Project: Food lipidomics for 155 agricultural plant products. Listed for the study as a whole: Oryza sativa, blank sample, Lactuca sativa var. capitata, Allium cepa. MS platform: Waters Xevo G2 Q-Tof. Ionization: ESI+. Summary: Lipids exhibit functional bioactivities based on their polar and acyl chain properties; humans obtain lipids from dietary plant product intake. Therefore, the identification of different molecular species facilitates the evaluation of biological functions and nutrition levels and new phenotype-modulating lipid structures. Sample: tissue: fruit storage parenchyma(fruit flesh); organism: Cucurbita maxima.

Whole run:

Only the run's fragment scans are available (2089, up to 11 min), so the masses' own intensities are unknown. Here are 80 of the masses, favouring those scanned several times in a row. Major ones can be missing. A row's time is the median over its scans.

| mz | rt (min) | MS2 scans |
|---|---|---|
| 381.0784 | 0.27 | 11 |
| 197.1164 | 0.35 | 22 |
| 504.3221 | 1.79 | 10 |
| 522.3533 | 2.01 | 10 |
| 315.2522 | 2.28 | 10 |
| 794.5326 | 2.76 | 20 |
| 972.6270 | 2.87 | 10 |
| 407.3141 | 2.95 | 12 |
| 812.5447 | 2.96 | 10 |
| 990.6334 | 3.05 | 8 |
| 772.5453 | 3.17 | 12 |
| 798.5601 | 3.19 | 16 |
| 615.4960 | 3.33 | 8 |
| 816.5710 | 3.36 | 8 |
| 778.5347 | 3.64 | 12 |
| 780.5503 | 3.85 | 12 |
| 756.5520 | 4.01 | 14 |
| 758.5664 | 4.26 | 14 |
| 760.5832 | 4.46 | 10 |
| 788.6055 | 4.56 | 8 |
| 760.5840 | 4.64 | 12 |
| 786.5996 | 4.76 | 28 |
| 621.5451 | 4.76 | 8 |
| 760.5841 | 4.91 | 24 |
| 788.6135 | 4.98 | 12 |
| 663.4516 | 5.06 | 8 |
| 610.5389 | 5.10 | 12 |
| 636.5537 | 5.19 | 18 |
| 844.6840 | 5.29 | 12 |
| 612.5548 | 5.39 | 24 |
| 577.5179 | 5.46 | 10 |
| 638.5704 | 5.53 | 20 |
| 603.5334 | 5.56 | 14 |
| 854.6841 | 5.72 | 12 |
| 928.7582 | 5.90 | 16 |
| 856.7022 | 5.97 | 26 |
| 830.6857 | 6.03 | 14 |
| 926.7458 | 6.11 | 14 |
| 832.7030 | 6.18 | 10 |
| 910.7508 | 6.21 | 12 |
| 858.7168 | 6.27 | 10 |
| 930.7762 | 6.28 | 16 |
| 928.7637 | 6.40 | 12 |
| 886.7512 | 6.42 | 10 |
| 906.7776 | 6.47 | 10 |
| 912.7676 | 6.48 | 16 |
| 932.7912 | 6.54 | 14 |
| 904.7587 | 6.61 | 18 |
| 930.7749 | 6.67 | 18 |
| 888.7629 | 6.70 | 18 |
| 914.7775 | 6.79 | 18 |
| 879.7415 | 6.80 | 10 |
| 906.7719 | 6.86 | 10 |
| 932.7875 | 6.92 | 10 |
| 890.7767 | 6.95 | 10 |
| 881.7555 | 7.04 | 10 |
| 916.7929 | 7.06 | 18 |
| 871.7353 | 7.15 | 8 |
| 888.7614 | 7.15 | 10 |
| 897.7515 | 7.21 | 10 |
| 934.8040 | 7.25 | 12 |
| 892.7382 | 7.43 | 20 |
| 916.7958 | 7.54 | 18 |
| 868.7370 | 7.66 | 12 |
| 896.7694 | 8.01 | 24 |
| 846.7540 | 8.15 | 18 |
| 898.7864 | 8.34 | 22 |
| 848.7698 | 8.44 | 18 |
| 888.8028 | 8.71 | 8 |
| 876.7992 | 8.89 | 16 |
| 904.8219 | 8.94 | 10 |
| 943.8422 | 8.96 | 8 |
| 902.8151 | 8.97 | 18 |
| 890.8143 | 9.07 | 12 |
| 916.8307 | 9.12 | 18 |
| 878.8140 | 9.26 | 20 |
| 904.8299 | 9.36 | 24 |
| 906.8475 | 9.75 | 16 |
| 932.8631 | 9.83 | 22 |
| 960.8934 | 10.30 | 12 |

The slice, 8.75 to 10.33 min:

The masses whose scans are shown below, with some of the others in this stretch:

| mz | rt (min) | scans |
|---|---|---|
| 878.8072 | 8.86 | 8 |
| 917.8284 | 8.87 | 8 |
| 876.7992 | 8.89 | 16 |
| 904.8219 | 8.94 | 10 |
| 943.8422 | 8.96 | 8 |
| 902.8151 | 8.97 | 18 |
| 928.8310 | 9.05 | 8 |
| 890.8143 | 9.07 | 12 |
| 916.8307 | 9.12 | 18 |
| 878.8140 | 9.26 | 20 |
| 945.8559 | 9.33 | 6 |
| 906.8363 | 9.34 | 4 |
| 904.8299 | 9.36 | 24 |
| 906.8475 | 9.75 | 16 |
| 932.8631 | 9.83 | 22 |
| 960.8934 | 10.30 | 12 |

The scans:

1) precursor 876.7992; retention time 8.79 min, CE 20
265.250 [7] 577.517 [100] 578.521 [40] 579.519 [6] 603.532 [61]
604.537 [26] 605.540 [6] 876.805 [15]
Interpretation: [M+NH4]+ of TG 52:2, C55H102O6 (rule-based lipid annotation).
Peak formulas, by exact mass:
m/z 876.805 C55H106NO6+ precursor
m/z 603.532 C39H71O4+
m/z 577.517 C37H69O4+

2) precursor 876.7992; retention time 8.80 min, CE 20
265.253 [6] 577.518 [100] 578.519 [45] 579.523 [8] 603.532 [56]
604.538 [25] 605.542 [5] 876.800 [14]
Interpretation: [M+NH4]+ of TG 52:2, C55H102O6 (rule-based lipid annotation).
Peak formulas, by exact mass:
m/z 876.800 C55H106NO6+ precursor
m/z 603.532 C39H71O4+
m/z 577.518 C37H69O4+
m/z 265.253 C18H33O+

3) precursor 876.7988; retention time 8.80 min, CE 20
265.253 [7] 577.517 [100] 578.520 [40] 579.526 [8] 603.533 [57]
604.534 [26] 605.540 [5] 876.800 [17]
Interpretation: The ion is C55H106NO6+. Likely class: Glycerolipids.
Peak formulas, by exact mass:
m/z 876.800 C55H106NO6+ precursor
m/z 603.533 C39H71O4+
m/z 577.517 C37H69O4+
m/z 265.253 C18H33O+

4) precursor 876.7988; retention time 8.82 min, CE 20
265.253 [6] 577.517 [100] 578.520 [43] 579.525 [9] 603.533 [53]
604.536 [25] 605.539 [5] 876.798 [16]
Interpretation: [M+NH4]+ of TG 52:2, C55H102O6 (rule-based lipid annotation). Only the total of carbons and double bonds is known.
Peak formulas, by exact mass:
m/z 876.798 C55H106NO6+ precursor
m/z 603.533 C39H71O4+
m/z 577.517 C37H69O4+
m/z 265.253 C18H33O+

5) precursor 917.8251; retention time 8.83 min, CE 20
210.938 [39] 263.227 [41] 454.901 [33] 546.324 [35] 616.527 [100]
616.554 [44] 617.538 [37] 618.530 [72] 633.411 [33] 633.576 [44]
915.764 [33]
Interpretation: The ion is C57H109N2O6+. Another ion of the same compound would help confirm this.
Peak formulas, by exact mass:
m/z 633.576 C36H77N2O6+
m/z 618.530 C38H70N2O4+•
m/z 617.538 C39H71NO4+•
m/z 616.527 C39H70NO4+

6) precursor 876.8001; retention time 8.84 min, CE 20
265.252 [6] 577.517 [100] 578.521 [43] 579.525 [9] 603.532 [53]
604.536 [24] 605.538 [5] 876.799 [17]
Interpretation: [M+NH4]+ of TG 52:2, C55H102O6 (rule-based lipid annotation). Only the total of carbons and double bonds is known.
Peak formulas, by exact mass:
m/z 876.799 C55H106NO6+ precursor
m/z 603.532 C39H71O4+
m/z 577.517 C37H69O4+
m/z 265.252 C18H33O+

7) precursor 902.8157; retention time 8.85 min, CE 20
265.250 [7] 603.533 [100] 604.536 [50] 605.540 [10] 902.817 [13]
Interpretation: [M+NH4]+ of TG 54:3, C57H104O6 (rule-based lipid annotation).
Peak formulas, by exact mass:
m/z 902.817 C57H108NO6+ precursor
m/z 603.533 C39H71O4+

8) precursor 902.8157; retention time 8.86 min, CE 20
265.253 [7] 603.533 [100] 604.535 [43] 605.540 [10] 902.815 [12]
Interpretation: Level 3: TG 54:3 | C57H104O6 | [M+NH4]+.
Peak formulas, by exact mass:
m/z 902.815 C57H108NO6+ precursor
m/z 603.533 C39H71O4+
m/z 265.253 C18H33O+

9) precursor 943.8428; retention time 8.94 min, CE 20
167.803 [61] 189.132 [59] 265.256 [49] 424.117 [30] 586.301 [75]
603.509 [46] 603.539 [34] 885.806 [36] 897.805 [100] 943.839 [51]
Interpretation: The ion is C59H111N2O6+. Another ion of the same compound would help confirm this.

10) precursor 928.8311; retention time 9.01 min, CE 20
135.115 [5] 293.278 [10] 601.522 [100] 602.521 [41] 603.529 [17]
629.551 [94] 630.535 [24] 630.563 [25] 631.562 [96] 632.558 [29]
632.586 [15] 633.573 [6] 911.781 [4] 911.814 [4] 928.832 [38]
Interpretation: The ion is C59H110NO6+. Likely class: Glycerolipids.
Peak formulas, by exact mass:
m/z 928.832 C59H110NO6+ precursor
m/z 632.586 C37H78NO6+
m/z 632.558 C40H74NO4+
m/z 631.562 C41H75O4+
m/z 630.563 C37H76NO6+
m/z 629.551 C41H73O4+
m/z 601.522 C39H69O4+

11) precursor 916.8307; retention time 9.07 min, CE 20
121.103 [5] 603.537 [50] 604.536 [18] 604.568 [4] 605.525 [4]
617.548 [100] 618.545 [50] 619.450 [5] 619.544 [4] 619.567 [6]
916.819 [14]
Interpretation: The ion is C58H110NO6+. Likely class: Glycerolipids.
Peak formulas, by exact mass:
m/z 619.567 C40H75O4+
m/z 618.545 C39H72NO4+
m/z 617.548 C40H73O4+
m/z 604.568 C39H74NO3+
m/z 603.537 C39H71O4+

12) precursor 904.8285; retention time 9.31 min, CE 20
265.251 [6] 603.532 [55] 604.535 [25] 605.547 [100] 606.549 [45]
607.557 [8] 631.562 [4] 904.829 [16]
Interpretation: The ion is C57H110NO6+. Likely class: Glycerolipids.
Peak formulas, by exact mass:
m/z 904.829 C57H110NO6+ precursor
m/z 631.562 C41H75O4+
m/z 605.547 C39H73O4+
m/z 603.532 C39H71O4+
m/z 265.251 C18H33O+

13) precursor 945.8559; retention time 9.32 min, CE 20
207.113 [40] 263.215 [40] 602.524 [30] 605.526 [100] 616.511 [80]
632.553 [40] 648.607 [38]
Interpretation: Tentative composition C59H113N2O6+. Another ion of the same compound would help confirm this.
Peak formulas, by exact mass:
m/z 632.553 C39H72N2O4+•
m/z 605.526 C37H69N2O4+
m/z 207.113 C11H15N2O2+

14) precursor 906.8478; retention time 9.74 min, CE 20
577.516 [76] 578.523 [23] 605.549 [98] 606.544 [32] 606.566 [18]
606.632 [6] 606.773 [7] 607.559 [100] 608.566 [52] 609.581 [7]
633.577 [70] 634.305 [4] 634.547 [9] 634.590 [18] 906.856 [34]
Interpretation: The ion is C57H112NO6+. Likely class: Glycerolipids.
Peak formulas, by exact mass:
m/z 906.856 C57H112NO6+ precursor
m/z 609.581 C39H77O4+
m/z 606.544 C38H72NO4+
m/z 605.549 C39H73O4+
m/z 577.516 C37H69O4+

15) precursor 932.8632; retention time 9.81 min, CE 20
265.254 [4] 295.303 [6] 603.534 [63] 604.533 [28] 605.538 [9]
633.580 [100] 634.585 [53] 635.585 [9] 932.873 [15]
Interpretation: The ion is C59H114NO6+. Likely class: Glycerolipids.
Peak formulas, by exact mass:
m/z 932.873 C59H114NO6+ precursor
m/z 633.580 C41H77O4+
m/z 604.533 C38H70NO4+
m/z 603.534 C39H71O4+
m/z 265.254 C18H33O+

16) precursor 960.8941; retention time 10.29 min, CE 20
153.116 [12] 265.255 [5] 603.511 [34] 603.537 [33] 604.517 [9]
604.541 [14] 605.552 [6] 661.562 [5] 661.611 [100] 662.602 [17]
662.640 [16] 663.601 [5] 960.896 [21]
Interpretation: Level 3: TG 58:2 | C61H114O6 | [M+NH4]+.
Peak formulas, by exact mass:
m/z 960.896 C61H118NO6+ precursor
m/z 662.640 C43H84NO3+
m/z 661.611 C43H81O4+
m/z 605.552 C39H73O4+
m/z 603.537 C39H71O4+

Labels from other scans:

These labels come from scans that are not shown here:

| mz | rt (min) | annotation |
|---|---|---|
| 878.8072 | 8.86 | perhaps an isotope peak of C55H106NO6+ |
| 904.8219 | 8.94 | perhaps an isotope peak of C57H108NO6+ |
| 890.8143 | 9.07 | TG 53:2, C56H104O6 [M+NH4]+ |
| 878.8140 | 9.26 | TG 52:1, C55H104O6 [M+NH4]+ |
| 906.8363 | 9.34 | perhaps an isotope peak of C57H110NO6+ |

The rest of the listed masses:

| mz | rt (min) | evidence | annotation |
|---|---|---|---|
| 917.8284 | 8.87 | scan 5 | probably C57H109N2O6+ |
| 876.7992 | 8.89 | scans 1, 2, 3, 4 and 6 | TG 52:2, C55H102O6 [M+NH4]+ |
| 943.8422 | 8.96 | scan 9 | probably C59H111N2O6+ |
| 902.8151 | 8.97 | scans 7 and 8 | TG 54:3, C57H104O6 [M+NH4]+ |
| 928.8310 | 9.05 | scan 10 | C59H110NO6+ |
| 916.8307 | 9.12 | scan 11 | C58H110NO6+ |
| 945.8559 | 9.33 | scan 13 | tentatively C59H113N2O6+ |
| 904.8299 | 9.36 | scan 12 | C57H110NO6+ |
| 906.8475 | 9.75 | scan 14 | C57H112NO6+ |
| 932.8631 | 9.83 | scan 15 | C59H114NO6+ |
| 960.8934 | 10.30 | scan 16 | TG 58:2, C61H114O6 [M+NH4]+ |